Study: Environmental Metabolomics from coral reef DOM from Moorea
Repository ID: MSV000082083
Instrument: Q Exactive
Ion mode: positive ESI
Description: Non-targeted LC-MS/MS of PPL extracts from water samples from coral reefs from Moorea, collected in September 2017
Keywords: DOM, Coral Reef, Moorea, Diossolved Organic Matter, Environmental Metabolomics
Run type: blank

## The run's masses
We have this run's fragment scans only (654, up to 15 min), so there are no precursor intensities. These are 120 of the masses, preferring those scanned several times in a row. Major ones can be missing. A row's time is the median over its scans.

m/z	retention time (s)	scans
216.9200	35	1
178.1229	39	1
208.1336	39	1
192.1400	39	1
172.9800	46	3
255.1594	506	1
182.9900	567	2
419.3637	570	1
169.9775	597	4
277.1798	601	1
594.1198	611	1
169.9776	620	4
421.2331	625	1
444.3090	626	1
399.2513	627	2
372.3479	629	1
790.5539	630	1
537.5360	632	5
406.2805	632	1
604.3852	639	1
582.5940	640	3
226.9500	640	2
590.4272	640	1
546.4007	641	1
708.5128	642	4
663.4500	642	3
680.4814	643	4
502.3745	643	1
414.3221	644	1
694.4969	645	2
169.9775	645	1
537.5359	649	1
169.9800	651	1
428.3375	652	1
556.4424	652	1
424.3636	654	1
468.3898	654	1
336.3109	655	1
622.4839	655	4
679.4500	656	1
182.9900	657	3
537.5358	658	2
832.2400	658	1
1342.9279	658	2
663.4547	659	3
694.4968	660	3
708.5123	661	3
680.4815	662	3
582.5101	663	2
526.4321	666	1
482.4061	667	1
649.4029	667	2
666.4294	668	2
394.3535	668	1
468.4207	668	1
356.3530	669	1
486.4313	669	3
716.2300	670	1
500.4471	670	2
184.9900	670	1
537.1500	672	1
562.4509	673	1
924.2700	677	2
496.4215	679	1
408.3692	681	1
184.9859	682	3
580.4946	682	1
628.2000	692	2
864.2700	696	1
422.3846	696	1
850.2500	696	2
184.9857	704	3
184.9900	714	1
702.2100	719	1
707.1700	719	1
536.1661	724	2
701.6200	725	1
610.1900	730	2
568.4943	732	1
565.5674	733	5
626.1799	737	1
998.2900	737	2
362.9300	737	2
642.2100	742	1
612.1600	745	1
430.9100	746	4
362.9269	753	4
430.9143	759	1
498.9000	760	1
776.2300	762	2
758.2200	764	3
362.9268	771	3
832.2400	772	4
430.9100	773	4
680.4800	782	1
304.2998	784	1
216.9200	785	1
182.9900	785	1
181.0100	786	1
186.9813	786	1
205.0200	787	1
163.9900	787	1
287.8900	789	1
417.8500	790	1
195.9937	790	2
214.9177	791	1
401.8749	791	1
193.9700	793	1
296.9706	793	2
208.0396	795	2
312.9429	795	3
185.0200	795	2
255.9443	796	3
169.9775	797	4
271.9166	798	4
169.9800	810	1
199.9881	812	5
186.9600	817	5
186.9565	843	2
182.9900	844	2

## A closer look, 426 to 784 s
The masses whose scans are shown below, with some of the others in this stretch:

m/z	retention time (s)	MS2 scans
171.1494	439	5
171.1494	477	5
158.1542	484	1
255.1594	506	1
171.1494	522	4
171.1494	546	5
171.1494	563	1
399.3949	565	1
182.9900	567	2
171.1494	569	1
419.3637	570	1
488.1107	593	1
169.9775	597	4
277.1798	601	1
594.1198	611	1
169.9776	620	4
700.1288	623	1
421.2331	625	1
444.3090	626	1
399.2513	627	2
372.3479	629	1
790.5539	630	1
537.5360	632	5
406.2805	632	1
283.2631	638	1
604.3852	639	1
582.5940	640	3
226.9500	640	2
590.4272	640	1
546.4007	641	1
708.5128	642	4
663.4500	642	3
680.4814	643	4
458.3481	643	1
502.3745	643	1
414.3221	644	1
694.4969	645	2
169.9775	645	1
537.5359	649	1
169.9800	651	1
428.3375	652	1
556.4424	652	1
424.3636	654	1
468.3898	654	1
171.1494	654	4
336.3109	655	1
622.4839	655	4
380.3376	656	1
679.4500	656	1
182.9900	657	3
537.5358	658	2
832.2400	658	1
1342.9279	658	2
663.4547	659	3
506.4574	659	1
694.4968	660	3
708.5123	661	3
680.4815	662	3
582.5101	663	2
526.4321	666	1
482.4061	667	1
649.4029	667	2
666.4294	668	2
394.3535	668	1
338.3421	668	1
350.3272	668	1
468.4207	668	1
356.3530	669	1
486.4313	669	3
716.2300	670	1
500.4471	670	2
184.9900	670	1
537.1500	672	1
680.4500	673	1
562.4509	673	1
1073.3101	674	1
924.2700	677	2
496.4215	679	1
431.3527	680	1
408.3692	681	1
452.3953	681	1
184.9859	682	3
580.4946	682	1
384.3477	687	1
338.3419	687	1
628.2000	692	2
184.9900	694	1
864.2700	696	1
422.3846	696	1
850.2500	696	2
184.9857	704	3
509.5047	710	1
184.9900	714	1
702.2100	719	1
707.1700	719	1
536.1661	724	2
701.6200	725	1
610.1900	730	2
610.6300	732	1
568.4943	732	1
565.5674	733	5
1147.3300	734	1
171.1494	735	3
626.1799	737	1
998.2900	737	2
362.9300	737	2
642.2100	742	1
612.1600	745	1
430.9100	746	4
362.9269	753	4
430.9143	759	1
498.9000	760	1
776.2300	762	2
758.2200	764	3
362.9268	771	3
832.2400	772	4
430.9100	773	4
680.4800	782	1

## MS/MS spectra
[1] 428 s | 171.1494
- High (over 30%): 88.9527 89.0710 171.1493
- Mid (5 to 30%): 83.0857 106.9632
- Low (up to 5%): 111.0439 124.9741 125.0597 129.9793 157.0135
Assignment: C9H19N2O+; most likely C9H18N2O as [M+H]+. No structure assigned. (p = 0.94).
Annotated peaks: 171.1493 precursor; 89.0710 C3H9N2O+; 83.0857 C6H11+

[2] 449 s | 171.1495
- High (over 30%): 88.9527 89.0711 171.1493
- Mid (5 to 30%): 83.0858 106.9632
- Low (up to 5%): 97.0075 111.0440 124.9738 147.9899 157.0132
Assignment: C9H19N2O+; most likely C9H18N2O as [M+H]+. No structure assigned. (p = 0.94).
Annotated peaks: 171.1493 precursor; 89.0711 C3H9N2O+; 83.0858 C6H11+

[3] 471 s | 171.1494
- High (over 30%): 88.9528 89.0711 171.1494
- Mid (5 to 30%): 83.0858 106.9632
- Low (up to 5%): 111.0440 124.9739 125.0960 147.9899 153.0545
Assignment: C9H19N2O+; most likely C9H18N2O as [M+H]+. No structure assigned. (p = 0.93).
Annotated peaks: 171.1494 precursor; 89.0711 C3H9N2O+; 83.0858 C6H11+
Candidates for C9H18N2O [M+H]+, with the chance of each: 2-amino-N-cyclohexylpropanamide, CC(N)C(=O)NC1CCCCC1 (7%); 1-Cyclohexyl-3-ethylurea, CCNC(=O)NC1CCCCC1 (6%); other (87%)

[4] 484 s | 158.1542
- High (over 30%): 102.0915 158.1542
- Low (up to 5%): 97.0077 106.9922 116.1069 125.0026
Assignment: C9H20NO+; most likely C9H19NO as [M+H]+. No structure assigned. (p = 0.90).
Annotated peaks: 158.1542 precursor; 102.0915 C5H12NO+

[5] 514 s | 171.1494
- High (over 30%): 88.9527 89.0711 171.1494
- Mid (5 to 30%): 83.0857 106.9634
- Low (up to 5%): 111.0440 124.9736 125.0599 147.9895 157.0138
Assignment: C9H19N2O+; most likely C9H18N2O as [M+H]+. No structure assigned. (p = 0.94).
Annotated peaks: 171.1494 precursor; 89.0711 C3H9N2O+; 83.0857 C6H11+

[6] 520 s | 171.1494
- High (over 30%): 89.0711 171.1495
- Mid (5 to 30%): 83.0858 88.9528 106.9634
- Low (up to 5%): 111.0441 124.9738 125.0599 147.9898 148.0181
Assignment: C9H19N2O+; most likely C9H18N2O as [M+H]+. No structure assigned. (p = 0.94).
Annotated peaks: 171.1495 precursor; 89.0711 C3H9N2O+; 83.0858 C6H11+

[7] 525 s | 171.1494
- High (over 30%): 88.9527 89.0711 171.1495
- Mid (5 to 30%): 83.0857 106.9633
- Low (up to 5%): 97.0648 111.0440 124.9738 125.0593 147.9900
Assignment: C9H19N2O+; most likely C9H18N2O as [M+H]+. No structure assigned. (p = 0.92).
Annotated peaks: 171.1495 precursor; 89.0711 C3H9N2O+; 83.0857 C6H11+
Candidates for C9H18N2O [M+H]+, with the chance of each: 2-amino-N-cyclohexylpropanamide, CC(N)C(=O)NC1CCCCC1 (10%); 1-Cyclohexyl-3-ethylurea, CCNC(=O)NC1CCCCC1 (6%); other (84%)

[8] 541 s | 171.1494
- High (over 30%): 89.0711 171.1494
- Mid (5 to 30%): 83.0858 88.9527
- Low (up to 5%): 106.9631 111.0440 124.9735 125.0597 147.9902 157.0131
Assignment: C9H19N2O+; most likely C9H18N2O as [M+H]+. No structure assigned. (p = 0.94).
Annotated peaks: 171.1494 precursor; 89.0711 C3H9N2O+; 83.0858 C6H11+

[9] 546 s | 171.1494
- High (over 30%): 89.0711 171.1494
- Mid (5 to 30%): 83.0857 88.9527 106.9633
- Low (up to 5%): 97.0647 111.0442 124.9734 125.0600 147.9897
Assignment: C9H19N2O+; most likely C9H18N2O as [M+H]+. No structure assigned. (p = 0.92).
Annotated peaks: 171.1494 precursor; 89.0711 C3H9N2O+; 83.0857 C6H11+
Candidates for C9H18N2O [M+H]+, with the chance of each: 2-amino-N-cyclohexylpropanamide, CC(N)C(=O)NC1CCCCC1 (8%); 2-(methylamino)-N-(1-methylcyclopentyl)acetamide, CNCC(=O)NC1(C)CCCC1 (4%); 1-Cyclohexyl-3-ethylurea, CCNC(=O)NC1CCCCC1 (4%); other (84%)

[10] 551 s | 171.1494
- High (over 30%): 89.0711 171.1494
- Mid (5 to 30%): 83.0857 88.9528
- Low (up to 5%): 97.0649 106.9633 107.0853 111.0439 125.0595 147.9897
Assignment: C9H19N2O+; most likely C9H18N2O as [M+H]+. No structure assigned. (p = 0.92).
Annotated peaks: 171.1494 precursor; 89.0711 C3H9N2O+; 83.0857 C6H11+
Candidates for C9H18N2O [M+H]+, with the chance of each: 2-amino-N-cyclohexylpropanamide, CC(N)C(=O)NC1CCCCC1 (8%); 2-(methylamino)-N-(1-methylcyclopentyl)acetamide, CNCC(=O)NC1(C)CCCC1 (4%); 1-Cyclohexyl-3-ethylurea, CCNC(=O)NC1CCCCC1 (4%); other (84%)

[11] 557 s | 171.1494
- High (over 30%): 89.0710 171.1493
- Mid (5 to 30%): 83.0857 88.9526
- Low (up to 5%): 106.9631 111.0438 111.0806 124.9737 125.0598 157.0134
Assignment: C9H19N2O+; most likely C9H18N2O as [M+H]+. No structure assigned. (p = 0.92).
Annotated peaks: 171.1493 precursor; 89.0710 C3H9N2O+; 83.0857 C6H11+
Candidates for C9H18N2O [M+H]+, with the chance of each: 2-amino-N-cyclohexylpropanamide, CC(N)C(=O)NC1CCCCC1 (8%); 2-(methylamino)-N-(1-methylcyclopentyl)acetamide, CNCC(=O)NC1(C)CCCC1 (4%); 1-Cyclohexyl-3-ethylurea, CCNC(=O)NC1CCCCC1 (4%); other (84%)

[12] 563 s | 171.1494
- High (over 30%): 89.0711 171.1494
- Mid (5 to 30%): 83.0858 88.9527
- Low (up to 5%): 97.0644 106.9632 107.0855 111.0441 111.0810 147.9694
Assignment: C9H19N2O+; most likely C9H18N2O as [M+H]+. No structure assigned. (p = 0.92).
Annotated peaks: 171.1494 precursor; 89.0711 C3H9N2O+; 83.0858 C6H11+
Candidates for C9H18N2O [M+H]+, with the chance of each: 2-amino-N-cyclohexylpropanamide, CC(N)C(=O)NC1CCCCC1 (8%); 2-(methylamino)-N-(1-methylcyclopentyl)acetamide, CNCC(=O)NC1(C)CCCC1 (4%); 1-Cyclohexyl-3-ethylurea, CCNC(=O)NC1CCCCC1 (4%); other (84%)

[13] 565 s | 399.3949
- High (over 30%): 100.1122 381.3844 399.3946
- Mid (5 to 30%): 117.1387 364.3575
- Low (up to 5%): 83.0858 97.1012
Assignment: C24H51N2O2+; most likely C24H50N2O2 as [M+H]+. No structure assigned. (p = 0.99).
Annotated peaks: 399.3946 precursor; 381.3844 C24H49N2O+; 364.3575 C24H46NO+; 117.1387 C6H17N2+; 100.1122 C6H14N+

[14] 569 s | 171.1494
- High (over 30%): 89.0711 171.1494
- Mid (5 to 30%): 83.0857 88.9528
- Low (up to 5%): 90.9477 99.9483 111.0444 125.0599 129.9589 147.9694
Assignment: C9H19N2O+; most likely C9H18N2O as [M+H]+. No structure assigned. (p = 0.93).
Annotated peaks: 171.1494 precursor; 89.0711 C3H9N2O+; 83.0857 C6H11+
Candidates for C9H18N2O [M+H]+, with the chance of each: 2-amino-N-cyclohexylpropanamide, CC(N)C(=O)NC1CCCCC1 (8%); 2-(methylamino)-N-(1-methylcyclopentyl)acetamide, CNCC(=O)NC1(C)CCCC1 (4%); 1-Cyclohexyl-3-ethylurea, CCNC(=O)NC1CCCCC1 (4%); other (84%)

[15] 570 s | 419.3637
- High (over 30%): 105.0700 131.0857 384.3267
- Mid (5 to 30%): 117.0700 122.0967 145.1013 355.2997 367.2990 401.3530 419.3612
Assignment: C26H47N2O2+; most likely C26H46N2O2 as [M+H]+. No structure assigned. (p = 0.85).
Annotated peaks: 419.3612 precursor; 401.3530 C26H45N2O+; 384.3267 C26H42NO+; 355.2997 C25H39O+; 145.1013 C11H13+; 131.0857 C10H11+; 122.0967 C8H12N+; 117.0700 C9H9+; 105.0700 C8H9+

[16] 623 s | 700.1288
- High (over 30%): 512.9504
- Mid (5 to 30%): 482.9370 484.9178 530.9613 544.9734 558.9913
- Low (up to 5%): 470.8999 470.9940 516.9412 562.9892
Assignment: C25H29BrF2N9O8+ fits the precursor's mass; [M+H]+ of C25H28BrF2N9O8. Structure not assigned.
Annotated peaks: 558.9913 C17H12BrF2N7O8+•; 544.9734 C16H10BrF2N7O8+•; 512.9504 C17H8BrF2N4O8+

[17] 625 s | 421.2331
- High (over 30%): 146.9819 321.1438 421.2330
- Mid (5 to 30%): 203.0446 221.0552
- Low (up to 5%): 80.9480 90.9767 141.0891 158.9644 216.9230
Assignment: C18H39NaO7P+; most likely C18H39O7P as [M+Na]+. No structure assigned. (p = 1.00). Likely class: Organic phosphoric acids and derivatives.
Annotated peaks: 421.2330 precursor; 321.1438 C12H27NaO6P+; 221.0552 C6H15NaO5P+; 203.0446 C6H13NaO4P+; 146.9819 C2H5NaO4P+; 141.0891 C6H14NaO2+
Candidates for C18H39O7P [M+Na]+, with the chance of each: Tri(butoxyethyl)phosphate, CCCCOCCOP(=O)(OCCOCCCC)OCCOCCCC (17%); other (83%)

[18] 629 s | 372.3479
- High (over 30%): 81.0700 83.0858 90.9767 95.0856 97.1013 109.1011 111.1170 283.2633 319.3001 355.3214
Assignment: The ion is C22H46NO3+. (p = 0.94).
Annotated peaks: 355.3214 C22H43O3+; 319.3001 C22H39O+; 283.2633 C18H35O2+; 111.1170 C8H15+; 109.1011 C8H13+; 97.1013 C7H13+; 95.0856 C7H11+; 83.0858 C6H11+; 81.0700 C6H9+

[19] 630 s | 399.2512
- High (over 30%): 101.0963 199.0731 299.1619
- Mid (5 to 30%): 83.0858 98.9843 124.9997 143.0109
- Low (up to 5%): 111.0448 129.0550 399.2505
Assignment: Appears at about the same time as scan 17, and together they fit one molecule, C18H39O7P, as [M+Na]+ there and [M+H]+ here. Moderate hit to Tri(butoxyethyl)phosphate, CCCCOCCOP(=O)(OCCOCCCC)OCCOCCCC; C18H39O7P as [M+H]+. The formula is firmer than the structure.
Annotated peaks: 399.2505 precursor; 299.1619 C12H28O6P+; 199.0731 C6H16O5P+; 143.0109 C2H8O5P+; 124.9997 C2H6O4P+; 101.0963 C6H13O+; 98.9843 H4O4P+; 83.0858 C6H11+

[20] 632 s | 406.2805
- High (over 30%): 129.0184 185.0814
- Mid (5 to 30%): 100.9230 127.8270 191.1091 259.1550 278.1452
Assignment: C20H40NO7+; most likely C20H36O7 as [M+NH4]+. No structure assigned. (p = 0.97).
Annotated peaks: 259.1550 C13H23O5+; 185.0814 C9H13O4+; 129.0184 C5H5O4+
Candidates for C20H36O7 [M+NH4]+, with the chance of each: CCCCCCOC(=O)C(O)(CC(=O)OCCCC)CC(=O)OCCCC (28%); CCCCCCOC(=O)CC(O)(CC(=O)OCCCC)C(=O)OCCCC (in silico) (15%); tributyl 2-ethoxypropane-1,2,3-tricarboxylate, CCCCOC(=O)CC(CC(=O)OCCCC)(OCC)C(=O)OCCCC (4%); other (53%)

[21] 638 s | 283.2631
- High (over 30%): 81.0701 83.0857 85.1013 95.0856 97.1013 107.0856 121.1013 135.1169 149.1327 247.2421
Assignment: C18H35O2+; most likely C18H34O2 as [M+H]+. No structure assigned. (p = 0.84).
Annotated peaks: 247.2421 C18H31+; 149.1327 C11H17+; 135.1169 C10H15+; 121.1013 C9H13+; 107.0856 C8H11+; 97.1013 C7H13+; 95.0856 C7H11+; 85.1013 C6H13+; 83.0857 C6H11+; 81.0701 C6H9+

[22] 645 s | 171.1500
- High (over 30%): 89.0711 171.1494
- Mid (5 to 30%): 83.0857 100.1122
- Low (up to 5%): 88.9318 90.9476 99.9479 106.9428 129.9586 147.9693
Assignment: C9H19N2O+; most likely C9H18N2O as [M+H]+. No structure assigned. (p = 0.97).
Annotated peaks: 171.1494 precursor; 100.1122 C6H14N+; 89.0711 C3H9N2O+; 83.0857 C6H11+
Candidates for C9H18N2O [M+H]+, with the chance of each: 1-Cyclohexyl-3-ethylurea, CCNC(=O)NC1CCCCC1 (12%); 2-amino-N-cyclohexylpropanamide, CC(N)C(=O)NC1CCCCC1 (7%); other (81%)

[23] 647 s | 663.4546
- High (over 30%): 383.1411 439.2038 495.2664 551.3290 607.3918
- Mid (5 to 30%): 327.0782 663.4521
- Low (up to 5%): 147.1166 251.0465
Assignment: Tris(2,4-di-tert-butylphenyl)phosphate, C42H63O4P, [M+H]+, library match (level 2). SMILES CC(C)(C)c1ccc(OP(=O)(Oc2ccc(C(C)(C)C)cc2C(C)(C)C)Oc2ccc(C(C)(C)C)cc2C(C)(C)C)c(C(C)(C)C)c1.
Annotated peaks: 663.4521 precursor; 607.3918 C38H56O4P+; 551.3290 C34H48O4P+; 495.2664 C30H40O4P+; 439.2038 C26H32O4P+; 383.1411 C22H24O4P+

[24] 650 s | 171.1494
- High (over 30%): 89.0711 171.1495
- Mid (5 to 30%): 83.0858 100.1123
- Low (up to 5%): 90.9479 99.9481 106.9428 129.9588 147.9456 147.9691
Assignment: C9H19N2O+; most likely C9H18N2O as [M+H]+. No structure assigned. (p = 0.97).
Annotated peaks: 171.1495 precursor; 100.1123 C6H14N+; 89.0711 C3H9N2O+; 83.0858 C6H11+
Candidates for C9H18N2O [M+H]+, with the chance of each: 1-Cyclohexyl-3-ethylurea, CCNC(=O)NC1CCCCC1 (12%); 2-amino-N-cyclohexylpropanamide, CC(N)C(=O)NC1CCCCC1 (7%); other (81%)

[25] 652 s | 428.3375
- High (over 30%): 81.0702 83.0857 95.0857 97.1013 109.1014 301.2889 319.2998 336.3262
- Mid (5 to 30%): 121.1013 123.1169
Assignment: The ion is C24H46NO5+. (p = 0.96).
Annotated peaks: 336.3262 C22H42NO+; 319.2998 C22H39O+; 301.2889 C22H37+; 123.1169 C9H15+; 121.1013 C9H13+; 109.1014 C8H13+; 97.1013 C7H13+; 95.0857 C7H11+; 83.0857 C6H11+; 81.0702 C6H9+

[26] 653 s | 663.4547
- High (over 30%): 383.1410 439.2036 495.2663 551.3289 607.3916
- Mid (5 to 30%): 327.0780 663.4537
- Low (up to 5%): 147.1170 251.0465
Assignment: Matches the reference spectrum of Tris(2,4-di-tert-butylphenyl)phosphate. Formula C42H63O4P, ion [M+H]+, structure CC(C)(C)c1ccc(OP(=O)(Oc2ccc(C(C)(C)C)cc2C(C)(C)C)Oc2ccc(C(C)(C)C)cc2C(C)(C)C)c(C(C)(C)C)c1.
Annotated peaks: 663.4537 precursor; 607.3916 C38H56O4P+; 551.3289 C34H48O4P+; 495.2663 C30H40O4P+; 439.2036 C26H32O4P+; 383.1410 C22H24O4P+

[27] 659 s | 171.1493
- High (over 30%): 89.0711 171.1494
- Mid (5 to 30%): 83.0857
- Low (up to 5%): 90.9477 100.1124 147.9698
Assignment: C9H19N2O+; most likely C9H18N2O as [M+H]+. No structure assigned. (p = 0.93).
Annotated peaks: 171.1494 precursor; 100.1124 C6H14N+; 89.0711 C3H9N2O+; 83.0857 C6H11+
Candidates for C9H18N2O [M+H]+, with the chance of each: 2-amino-N-cyclohexylpropanamide, CC(N)C(=O)NC1CCCCC1 (8%); 2-(methylamino)-N-(1-methylcyclopentyl)acetamide, CNCC(=O)NC1(C)CCCC1 (4%); 1-Cyclohexyl-3-ethylurea, CCNC(=O)NC1CCCCC1 (4%); other (84%)

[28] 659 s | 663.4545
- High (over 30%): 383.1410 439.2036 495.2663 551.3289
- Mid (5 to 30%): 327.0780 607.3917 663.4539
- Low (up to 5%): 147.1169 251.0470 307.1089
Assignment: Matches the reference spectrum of Tris(2,4-di-tert-butylphenyl)phosphate. Formula C42H63O4P, ion [M+H]+, structure CC(C)(C)c1ccc(OP(=O)(Oc2ccc(C(C)(C)C)cc2C(C)(C)C)Oc2ccc(C(C)(C)C)cc2C(C)(C)C)c(C(C)(C)C)c1.
Annotated peaks: 663.4539 precursor; 607.3917 C38H56O4P+; 551.3289 C34H48O4P+; 495.2663 C30H40O4P+; 439.2036 C26H32O4P+; 383.1410 C22H24O4P+

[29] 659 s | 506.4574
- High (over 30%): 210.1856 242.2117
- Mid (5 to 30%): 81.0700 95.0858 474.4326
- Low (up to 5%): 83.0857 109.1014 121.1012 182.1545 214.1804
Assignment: The ion is C32H60NO3+. (p = 0.97).
Annotated peaks: 474.4326 C31H56NO2+; 242.2117 C14H28NO2+; 210.1856 C13H24NO+; 95.0858 C7H11+; 81.0700 C6H9+

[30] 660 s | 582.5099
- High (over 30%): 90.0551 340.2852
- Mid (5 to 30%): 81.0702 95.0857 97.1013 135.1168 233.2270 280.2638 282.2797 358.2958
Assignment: C35H68NO5+; most likely C35H67NO5 as [M+H]+. No structure assigned. (p = 0.98).
Annotated peaks: 358.2958 C20H40NO4+; 340.2852 C20H38NO3+; 282.2797 C18H36NO+; 280.2638 C18H34NO+; 233.2270 C17H29+; 135.1168 C10H15+; 97.1013 C7H13+; 95.0857 C7H11+; 90.0551 C3H8NO2+; 81.0702 C6H9+
Candidates for C35H67NO5 [M+H]+, with the chance of each: COC(=O)CNC(=O)CC(CCCCCCCCCCCC(C)C)OC(=O)CCCCCCCCCCCC(C)C (in silico) (20%); other (80%)

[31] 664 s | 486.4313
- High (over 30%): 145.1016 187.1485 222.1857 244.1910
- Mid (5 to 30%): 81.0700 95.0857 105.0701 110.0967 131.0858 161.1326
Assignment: The ion is C32H56NO2+. (p = 0.98).
Annotated peaks: 222.1857 C14H24NO+; 187.1485 C14H19+; 161.1326 C12H17+; 145.1016 C11H13+; 131.0858 C10H11+; 110.0967 C7H12N+; 105.0701 C8H9+; 95.0857 C7H11+; 81.0700 C6H9+

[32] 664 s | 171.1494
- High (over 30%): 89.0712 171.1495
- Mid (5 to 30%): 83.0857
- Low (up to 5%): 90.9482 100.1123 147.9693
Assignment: C9H19N2O+; most likely C9H18N2O as [M+H]+. No structure assigned. (p = 0.93).
Annotated peaks: 171.1495 precursor; 100.1123 C6H14N+; 89.0712 C3H9N2O+; 83.0857 C6H11+
Candidates for C9H18N2O [M+H]+, with the chance of each: 2-amino-N-cyclohexylpropanamide, CC(N)C(=O)NC1CCCCC1 (8%); 2-(methylamino)-N-(1-methylcyclopentyl)acetamide, CNCC(=O)NC1(C)CCCC1 (4%); 1-Cyclohexyl-3-ethylurea, CCNC(=O)NC1CCCCC1 (4%); other (84%)

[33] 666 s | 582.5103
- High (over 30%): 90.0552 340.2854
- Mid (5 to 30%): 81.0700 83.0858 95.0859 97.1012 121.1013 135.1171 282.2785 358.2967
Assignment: C35H68NO5+; most likely C35H67NO5 as [M+H]+. No structure assigned. (p = 0.98).
Annotated peaks: 358.2967 C20H40NO4+; 340.2854 C20H38NO3+; 282.2785 C18H36NO+; 135.1171 C10H15+; 121.1013 C9H13+; 97.1012 C7H13+; 95.0859 C7H11+; 90.0552 C3H8NO2+; 83.0858 C6H11+; 81.0700 C6H9+
Candidates for C35H67NO5 [M+H]+, with the chance of each: COC(=O)CNC(=O)CC(CCCCCCCCCCCC(C)C)OC(=O)CCCCCCCCCCCC(C)C (in silico) (20%); other (80%)

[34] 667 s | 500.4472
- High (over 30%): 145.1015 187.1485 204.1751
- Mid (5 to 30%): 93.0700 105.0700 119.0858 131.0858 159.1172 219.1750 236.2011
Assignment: Ion formula probably C33H58NO2+. (p = 0.56).
Annotated peaks: 236.2011 C15H26NO+; 219.1750 C15H23O+; 204.1751 C14H22N+; 187.1485 C14H19+; 159.1172 C12H15+; 145.1015 C11H13+; 131.0858 C10H11+; 119.0858 C9H11+; 105.0700 C8H9+; 93.0700 C7H9+

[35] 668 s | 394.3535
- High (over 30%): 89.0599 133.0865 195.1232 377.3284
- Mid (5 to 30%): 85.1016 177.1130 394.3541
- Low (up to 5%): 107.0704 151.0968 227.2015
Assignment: C21H48NO5+; most likely C21H44O5 as [M+NH4]+. No structure assigned. (p = 0.94). Likely class: Organooxygen compounds.
Annotated peaks: 394.3541 precursor; 195.1232 C8H19O5+; 151.0968 C6H15O4+; 107.0704 C4H11O3+; 85.1016 C6H13+
Candidates for C21H44O5 [M+NH4]+, with the chance of each: 2-[2-[2-(2-tridecoxyethoxy)ethoxy]ethoxy]ethanol, CCCCCCCCCCCCCOCCOCCOCCOCCO (13%); 2-[2-[2-(2-tridecan-7-yloxyethoxy)ethoxy]ethoxy]ethanol, CCCCCCC(CCCCCC)OCCOCCOCCOCCO (6%); CCCCCCCCCCCC(C)OCCOCCOCCOCCO (in silico) (4%); other (77%)

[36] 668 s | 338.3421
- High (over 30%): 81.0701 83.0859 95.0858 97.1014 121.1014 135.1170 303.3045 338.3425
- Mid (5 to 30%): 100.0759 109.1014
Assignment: The ion is C22H44NO+. (p = 1.00).
Annotated peaks: 338.3425 precursor; 303.3045 C22H39+; 135.1170 C10H15+; 121.1014 C9H13+; 109.1014 C8H13+; 100.0759 C5H10NO+; 97.1014 C7H13+; 95.0858 C7H11+; 83.0859 C6H11+; 81.0701 C6H9+

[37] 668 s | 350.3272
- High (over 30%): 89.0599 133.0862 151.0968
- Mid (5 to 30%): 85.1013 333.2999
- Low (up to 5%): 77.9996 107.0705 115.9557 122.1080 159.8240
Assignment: C19H44NO4+; most likely C19H40O4 as [M+NH4]+. No structure assigned. (p = 0.93).
Annotated peaks: 333.2999 C19H41O4+; 151.0968 C6H15O4+; 85.1013 C6H13+
Candidates for C19H40O4 [M+NH4]+, with the chance of each: 2-[2-(2-tridecoxyethoxy)ethoxy]ethanol, CCCCCCCCCCCCCOCCOCCOCCO (50%); 2-[2-(2-tridecan-2-yloxyethoxy)ethoxy]ethanol, CCCCCCCCCCCC(C)OCCOCCOCCO (9%); other (41%)

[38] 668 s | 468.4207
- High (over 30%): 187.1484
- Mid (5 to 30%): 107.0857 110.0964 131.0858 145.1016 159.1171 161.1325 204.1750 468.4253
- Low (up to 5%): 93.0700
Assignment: The ion is C32H54NO+. This ion alone may not settle the call. (p = 0.94).
Annotated peaks: 468.4253 precursor; 204.1750 C14H22N+; 187.1484 C14H19+; 161.1325 C12H17+; 159.1171 C12H15+; 145.1016 C11H13+; 131.0858 C10H11+; 110.0964 C7H12N+; 107.0857 C8H11+; 93.0700 C7H9+

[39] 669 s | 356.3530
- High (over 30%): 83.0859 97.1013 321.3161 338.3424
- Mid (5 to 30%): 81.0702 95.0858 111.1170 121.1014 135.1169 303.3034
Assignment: The ion is C22H46NO2+. (p = 1.00).
Annotated peaks: 338.3424 C22H44NO+; 321.3161 C22H41O+; 135.1169 C10H15+; 121.1014 C9H13+; 111.1170 C8H15+; 97.1013 C7H13+; 95.0858 C7H11+; 83.0859 C6H11+; 81.0702 C6H9+

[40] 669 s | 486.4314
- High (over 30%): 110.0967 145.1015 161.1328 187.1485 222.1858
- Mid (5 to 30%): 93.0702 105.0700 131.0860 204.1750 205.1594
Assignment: The ion is C32H56NO2+. (p = 0.98).
Annotated peaks: 222.1858 C14H24NO+; 205.1594 C14H21O+; 204.1750 C14H22N+; 187.1485 C14H19+; 161.1328 C12H17+; 145.1015 C11H13+; 131.0860 C10H11+; 110.0967 C7H12N+; 105.0700 C8H9+; 93.0702 C7H9+

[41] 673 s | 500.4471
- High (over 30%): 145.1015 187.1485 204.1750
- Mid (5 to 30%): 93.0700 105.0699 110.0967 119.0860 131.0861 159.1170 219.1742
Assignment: Ion formula probably C33H58NO2+. (p = 0.56).
Annotated peaks: 219.1742 C15H23O+; 204.1750 C14H22N+; 187.1485 C14H19+; 159.1170 C12H15+; 145.1015 C11H13+; 131.0861 C10H11+; 119.0860 C9H11+; 110.0967 C7H12N+; 105.0699 C8H9+; 93.0700 C7H9+

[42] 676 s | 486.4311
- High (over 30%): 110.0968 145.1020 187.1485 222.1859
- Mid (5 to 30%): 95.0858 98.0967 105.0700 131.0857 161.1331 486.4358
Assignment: The ion is C32H56NO2+. (p = 0.98).
Annotated peaks: 486.4358 precursor; 222.1859 C14H24NO+; 187.1485 C14H19+; 161.1331 C12H17+; 145.1020 C11H13+; 131.0857 C10H11+; 110.0968 C7H12N+; 105.0700 C8H9+; 98.0967 C6H12N+; 95.0858 C7H11+

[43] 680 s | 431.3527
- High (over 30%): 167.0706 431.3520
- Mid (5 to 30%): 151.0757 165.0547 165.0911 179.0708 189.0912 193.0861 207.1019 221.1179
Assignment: The ion is C28H47O3+. (p = 0.99).
Annotated peaks: 431.3520 precursor; 221.1179 C13H17O3+; 207.1019 C12H15O3+; 193.0861 C11H13O3+; 189.0912 C12H13O2+; 179.0708 C10H11O3+; 167.0706 C9H11O3+; 165.0911 C10H13O2+; 165.0547 C9H9O3+; 151.0757 C9H11O2+

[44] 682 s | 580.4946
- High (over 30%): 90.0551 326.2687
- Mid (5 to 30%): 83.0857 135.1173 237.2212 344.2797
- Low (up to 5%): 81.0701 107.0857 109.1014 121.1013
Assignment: C35H66NO5+; most likely C35H65NO5 as [M+H]+. No structure assigned. (p = 0.98).
Annotated peaks: 344.2797 C19H38NO4+; 326.2687 C19H36NO3+; 237.2212 C16H29O+; 135.1173 C10H15+; 90.0551 C3H8NO2+; 83.0857 C6H11+
Candidates for C35H65NO5 [M+H]+, with the chance of each: COC(=O)CNC(=O)CC(CCCCCCCCCCCC(C)C)OC(=O)CCC=CCCCCCCCC(C)C (16%); other (84%)

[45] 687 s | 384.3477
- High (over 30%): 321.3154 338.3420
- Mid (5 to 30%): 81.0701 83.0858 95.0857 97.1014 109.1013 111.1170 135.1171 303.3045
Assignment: C23H46NO3+; most likely C23H45NO3 as [M+H]+. No structure assigned. (p = 0.98).
Annotated peaks: 338.3420 C22H44NO+; 321.3154 C22H41O+; 303.3045 C22H39+; 135.1171 C10H15+; 111.1170 C8H15+; 109.1013 C8H13+; 97.1014 C7H13+; 95.0857 C7H11+; 83.0858 C6H11+; 81.0701 C6H9+
Candidates for C23H45NO3 [M+H]+, with the chance of each: 23-amino-23-oxotricosanoic acid, NC(=O)CCCCCCCCCCCCCCCCCCCCCC(=O)O (14%); other (86%)

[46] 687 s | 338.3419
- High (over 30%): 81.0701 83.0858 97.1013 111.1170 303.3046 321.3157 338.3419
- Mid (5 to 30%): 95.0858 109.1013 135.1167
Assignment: The ion is C22H44NO+. (p = 1.00). Likely class: Fatty Acyls.
Annotated peaks: 338.3419 precursor; 321.3157 C22H41O+; 303.3046 C22H39+; 135.1167 C10H15+; 111.1170 C8H15+; 109.1013 C8H13+; 97.1013 C7H13+; 95.0858 C7H11+; 83.0858 C6H11+; 81.0701 C6H9+

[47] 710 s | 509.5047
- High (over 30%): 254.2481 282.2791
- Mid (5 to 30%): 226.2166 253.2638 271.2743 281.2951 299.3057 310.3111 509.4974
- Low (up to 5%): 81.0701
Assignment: C32H65N2O2+; most likely C32H64N2O2 as [M+H]+. No structure assigned. (p = 0.94).
Annotated peaks: 310.3111 C20H40NO+; 299.3057 C18H39N2O+; 282.2791 C18H36NO+; 281.2951 C18H37N2+; 271.2743 C16H35N2O+; 254.2481 C16H32NO+; 253.2638 C16H33N2+; 226.2166 C14H28NO+
Candidates for C32H64N2O2 [M+H]+, with the chance of each: N-[2-(tetradecanoylamino)ethyl]hexadecanamide, CCCCCCCCCCCCCCCC(=O)NCCNC(=O)CCCCCCCCCCCCC (50%); other (50%)

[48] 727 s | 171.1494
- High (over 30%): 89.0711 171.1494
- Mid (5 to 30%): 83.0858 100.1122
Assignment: C9H19N2O+; most likely C9H18N2O as [M+H]+. No structure assigned. (p = 0.94).
Annotated peaks: 171.1494 precursor; 100.1122 C6H14N+; 89.0711 C3H9N2O+; 83.0858 C6H11+
Candidates for C9H18N2O [M+H]+, with the chance of each: 2-amino-N-cyclohexylpropanamide, CC(N)C(=O)NC1CCCCC1 (8%); 2-(methylamino)-N-(1-methylcyclopentyl)acetamide, CNCC(=O)NC1(C)CCCC1 (4%); 1-Cyclohexyl-3-ethylurea, CCNC(=O)NC1CCCCC1 (4%); other (84%)

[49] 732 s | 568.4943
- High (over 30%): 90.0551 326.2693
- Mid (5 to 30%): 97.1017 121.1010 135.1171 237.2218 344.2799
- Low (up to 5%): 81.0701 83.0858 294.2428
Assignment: The ion is C34H66NO5+. (p = 1.00). Likely class: Carboxylic acids and derivatives.
Annotated peaks: 344.2799 C19H38NO4+; 326.2693 C19H36NO3+; 294.2428 C18H32NO2+; 237.2218 C16H29O+; 135.1171 C10H15+; 121.1010 C9H13+; 97.1017 C7H13+; 90.0551 C3H8NO2+; 83.0858 C6H11+; 81.0701 C6H9+

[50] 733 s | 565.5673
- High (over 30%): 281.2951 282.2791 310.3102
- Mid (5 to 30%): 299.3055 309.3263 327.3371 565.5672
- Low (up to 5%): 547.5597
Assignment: The ion is C36H73N2O2+. (p = 1.00).
Annotated peaks: 565.5672 precursor; 327.3371 C20H43N2O+; 310.3102 C20H40NO+; 309.3263 C20H41N2+; 299.3055 C18H39N2O+; 282.2791 C18H36NO+; 281.2951 C18H37N2+

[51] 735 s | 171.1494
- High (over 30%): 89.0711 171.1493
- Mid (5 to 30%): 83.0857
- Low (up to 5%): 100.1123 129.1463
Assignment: C9H19N2O+; most likely C9H18N2O as [M+H]+. No structure assigned. (p = 0.94).
Annotated peaks: 171.1493 precursor; 100.1123 C6H14N+; 89.0711 C3H9N2O+; 83.0857 C6H11+
Candidates for C9H18N2O [M+H]+, with the chance of each: 2-amino-N-cyclohexylpropanamide, CC(N)C(=O)NC1CCCCC1 (8%); 2-(methylamino)-N-(1-methylcyclopentyl)acetamide, CNCC(=O)NC1(C)CCCC1 (4%); 1-Cyclohexyl-3-ethylurea, CCNC(=O)NC1CCCCC1 (4%); other (84%)

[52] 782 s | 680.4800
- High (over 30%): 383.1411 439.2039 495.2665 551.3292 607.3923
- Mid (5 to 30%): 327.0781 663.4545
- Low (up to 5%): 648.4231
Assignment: [M+NH4]+ of C42H63O4P: Tris(2,4-di-tert-butylphenyl)phosphate, CC(C)(C)c1ccc(OP(=O)(Oc2ccc(C(C)(C)C)cc2C(C)(C)C)Oc2ccc(C(C)(C)C)cc2C(C)(C)C)c(C(C)(C)C)c1, or an isomer much like it. (p = 0.92).
Annotated peaks: 663.4545 C42H64O4P+; 607.3923 C38H56O4P+; 551.3292 C34H48O4P+; 495.2665 C30H40O4P+; 439.2039 C26H32O4P+; 383.1411 C22H24O4P+; 327.0781 C18H16O4P+
Candidates for C42H63O4P [M+NH4]+, with the chance of each: Tris(2,4-di-tert-butylphenyl)phosphate, CC(C)(C)c1ccc(OP(=O)(Oc2ccc(C(C)(C)C)cc2C(C)(C)C)Oc2ccc(C(C)(C)C)cc2C(C)(C)C)c(C(C)(C)C)c1 (42%); other (58%)

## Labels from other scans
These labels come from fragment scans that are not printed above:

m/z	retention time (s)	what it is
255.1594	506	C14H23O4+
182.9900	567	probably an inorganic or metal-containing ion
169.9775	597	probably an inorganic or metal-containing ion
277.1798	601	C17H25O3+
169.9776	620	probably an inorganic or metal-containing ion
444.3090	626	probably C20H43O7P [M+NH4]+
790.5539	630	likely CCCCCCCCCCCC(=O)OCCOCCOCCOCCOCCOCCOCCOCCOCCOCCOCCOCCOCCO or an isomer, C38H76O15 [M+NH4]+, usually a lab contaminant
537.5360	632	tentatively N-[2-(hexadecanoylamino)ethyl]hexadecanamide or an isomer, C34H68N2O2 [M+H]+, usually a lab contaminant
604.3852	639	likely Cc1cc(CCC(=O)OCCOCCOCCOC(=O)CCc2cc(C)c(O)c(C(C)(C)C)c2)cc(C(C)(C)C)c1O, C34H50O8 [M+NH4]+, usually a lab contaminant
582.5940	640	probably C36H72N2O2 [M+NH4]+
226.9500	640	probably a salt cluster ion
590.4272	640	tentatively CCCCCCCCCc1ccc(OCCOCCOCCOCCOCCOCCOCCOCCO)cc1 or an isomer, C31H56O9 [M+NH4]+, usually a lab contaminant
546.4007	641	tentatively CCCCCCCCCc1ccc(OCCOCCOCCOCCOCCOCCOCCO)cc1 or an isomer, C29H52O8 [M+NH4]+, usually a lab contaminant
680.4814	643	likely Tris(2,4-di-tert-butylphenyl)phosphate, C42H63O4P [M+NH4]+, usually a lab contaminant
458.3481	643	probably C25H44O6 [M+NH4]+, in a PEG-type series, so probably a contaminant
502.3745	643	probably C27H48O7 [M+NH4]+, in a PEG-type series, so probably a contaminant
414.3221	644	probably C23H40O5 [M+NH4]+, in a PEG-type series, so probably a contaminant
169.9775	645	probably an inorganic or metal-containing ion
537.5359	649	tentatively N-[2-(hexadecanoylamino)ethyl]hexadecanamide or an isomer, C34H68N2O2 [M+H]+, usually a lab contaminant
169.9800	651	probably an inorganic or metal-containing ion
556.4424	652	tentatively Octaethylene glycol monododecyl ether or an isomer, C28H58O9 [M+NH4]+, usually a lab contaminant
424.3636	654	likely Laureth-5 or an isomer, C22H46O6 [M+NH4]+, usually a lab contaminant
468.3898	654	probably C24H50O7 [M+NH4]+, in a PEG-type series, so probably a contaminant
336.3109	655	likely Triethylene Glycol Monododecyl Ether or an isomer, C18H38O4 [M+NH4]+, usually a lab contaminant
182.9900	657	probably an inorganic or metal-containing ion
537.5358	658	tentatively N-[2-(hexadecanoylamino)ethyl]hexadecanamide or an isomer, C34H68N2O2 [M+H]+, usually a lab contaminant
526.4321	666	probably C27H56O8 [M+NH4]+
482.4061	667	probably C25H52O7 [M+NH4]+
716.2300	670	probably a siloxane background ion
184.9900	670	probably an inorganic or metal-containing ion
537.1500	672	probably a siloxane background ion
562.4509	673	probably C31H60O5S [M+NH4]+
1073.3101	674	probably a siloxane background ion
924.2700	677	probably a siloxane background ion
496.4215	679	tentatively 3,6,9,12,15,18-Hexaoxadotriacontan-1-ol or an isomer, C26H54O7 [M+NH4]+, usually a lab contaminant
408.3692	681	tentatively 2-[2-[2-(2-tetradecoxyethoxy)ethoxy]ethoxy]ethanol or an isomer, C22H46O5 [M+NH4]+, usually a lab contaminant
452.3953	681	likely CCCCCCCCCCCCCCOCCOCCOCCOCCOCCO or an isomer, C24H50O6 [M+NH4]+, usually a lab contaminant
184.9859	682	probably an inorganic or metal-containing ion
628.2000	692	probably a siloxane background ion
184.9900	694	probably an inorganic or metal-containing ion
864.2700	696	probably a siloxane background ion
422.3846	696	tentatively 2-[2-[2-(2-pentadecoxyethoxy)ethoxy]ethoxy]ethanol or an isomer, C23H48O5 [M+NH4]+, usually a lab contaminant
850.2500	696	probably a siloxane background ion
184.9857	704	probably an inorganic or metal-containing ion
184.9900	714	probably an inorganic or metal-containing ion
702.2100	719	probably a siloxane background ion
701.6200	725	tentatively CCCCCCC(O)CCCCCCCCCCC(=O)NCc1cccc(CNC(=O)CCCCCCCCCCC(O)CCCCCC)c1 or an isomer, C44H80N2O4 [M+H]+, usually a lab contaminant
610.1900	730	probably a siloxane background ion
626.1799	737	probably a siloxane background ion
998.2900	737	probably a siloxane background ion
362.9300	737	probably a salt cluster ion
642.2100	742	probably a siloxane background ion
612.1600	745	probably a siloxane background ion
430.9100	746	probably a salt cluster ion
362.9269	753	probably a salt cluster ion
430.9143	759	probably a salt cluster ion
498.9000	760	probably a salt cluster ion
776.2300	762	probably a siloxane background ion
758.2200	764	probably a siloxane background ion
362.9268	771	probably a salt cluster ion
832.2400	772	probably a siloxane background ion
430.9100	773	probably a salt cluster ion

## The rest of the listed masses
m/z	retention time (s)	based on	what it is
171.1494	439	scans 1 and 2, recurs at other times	probably C9H18N2O [M+H]+ (perhaps background, or a peak's tail)
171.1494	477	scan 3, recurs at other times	probably C9H18N2O [M+H]+ (perhaps background, or a peak's tail)
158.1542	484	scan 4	probably C9H19NO [M+H]+
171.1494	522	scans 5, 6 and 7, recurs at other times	probably C9H18N2O [M+H]+ (perhaps background, or a peak's tail)
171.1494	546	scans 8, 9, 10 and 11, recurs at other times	probably C9H18N2O [M+H]+ (perhaps background, or a peak's tail)
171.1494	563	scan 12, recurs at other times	probably C9H18N2O [M+H]+ (perhaps background, or a peak's tail)
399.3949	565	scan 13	probably C24H50N2O2 [M+H]+
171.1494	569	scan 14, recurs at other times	probably C9H18N2O [M+H]+ (perhaps background, or a peak's tail)
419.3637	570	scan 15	probably C26H46N2O2 [M+H]+
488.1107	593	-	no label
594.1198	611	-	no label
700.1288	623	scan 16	probably C25H28BrF2N9O8 [M+H]+
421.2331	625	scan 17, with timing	probably [M+Na]+ of the molecule that gives 399.2513 (tentatively Tri(butoxyethyl)phosphate or an isomer), usually a lab contaminant
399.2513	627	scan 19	tentatively Tri(butoxyethyl)phosphate or an isomer, C18H39O7P [M+H]+, usually a lab contaminant
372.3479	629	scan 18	C22H46NO3+
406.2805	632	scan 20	probably C20H36O7 [M+NH4]+
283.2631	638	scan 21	probably C18H34O2 [M+H]+
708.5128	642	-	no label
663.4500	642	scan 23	putatively Tris(2,4-di-tert-butylphenyl)phosphate, C42H63O4P [M+H]+, usually a lab contaminant
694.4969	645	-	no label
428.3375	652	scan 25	C24H46NO5+
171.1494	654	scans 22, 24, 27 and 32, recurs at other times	probably C9H18N2O [M+H]+ (perhaps background, or a peak's tail)
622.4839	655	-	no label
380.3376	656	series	probably a PEG-type polymer or detergent, one of a series 44.026 Da apart in neutral mass
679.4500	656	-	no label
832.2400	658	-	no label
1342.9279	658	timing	probably [2M+NH4]+ of the molecule that gives 663.4547 (putatively Tris(2,4-di-tert-butylphenyl)phosphate), usually a lab contaminant
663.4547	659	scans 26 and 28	putatively Tris(2,4-di-tert-butylphenyl)phosphate, C42H63O4P [M+H]+, usually a lab contaminant
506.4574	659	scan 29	C32H60NO3+
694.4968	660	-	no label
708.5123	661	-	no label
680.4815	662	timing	probably [M+NH4]+ of the molecule that gives 663.4547 (putatively Tris(2,4-di-tert-butylphenyl)phosphate), usually a lab contaminant
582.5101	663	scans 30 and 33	probably C35H67NO5 [M+H]+
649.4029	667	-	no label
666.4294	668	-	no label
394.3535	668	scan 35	probably C21H44O5 [M+NH4]+
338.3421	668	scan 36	C22H44NO+
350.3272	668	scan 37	probably C19H40O4 [M+NH4]+
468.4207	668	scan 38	probably C32H54NO+
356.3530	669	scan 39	C22H46NO2+
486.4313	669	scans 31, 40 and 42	C32H56NO2+
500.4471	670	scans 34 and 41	tentatively C33H58NO2+
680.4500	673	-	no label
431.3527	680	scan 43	C28H47O3+
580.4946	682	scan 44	probably C35H65NO5 [M+H]+
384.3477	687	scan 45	probably C23H45NO3 [M+H]+
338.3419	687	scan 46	C22H44NO+
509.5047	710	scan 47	probably C32H64N2O2 [M+H]+
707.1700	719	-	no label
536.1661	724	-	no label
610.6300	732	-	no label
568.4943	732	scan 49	C34H66NO5+
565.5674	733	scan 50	C36H73N2O2+
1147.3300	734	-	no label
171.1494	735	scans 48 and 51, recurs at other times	probably C9H18N2O [M+H]+ (perhaps background, or a peak's tail)
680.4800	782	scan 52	Tris(2,4-di-tert-butylphenyl)phosphate or an isomer, C42H63O4P [M+NH4]+, usually a lab contaminant

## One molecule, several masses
- At 627 s, 2 masses probably come from one molecule, tentatively Tri(butoxyethyl)phosphate or an isomer (C18H39O7P), usually a lab contaminant: 399.2513 [M+H]+ and 421.2331 [M+Na]+.
- At 659 s, 3 masses probably come from one molecule, putatively Tris(2,4-di-tert-butylphenyl)phosphate (C42H63O4P), usually a lab contaminant: 663.4547 [M+H]+, 680.4815 [M+NH4]+ and 1342.9279 [2M+NH4]+.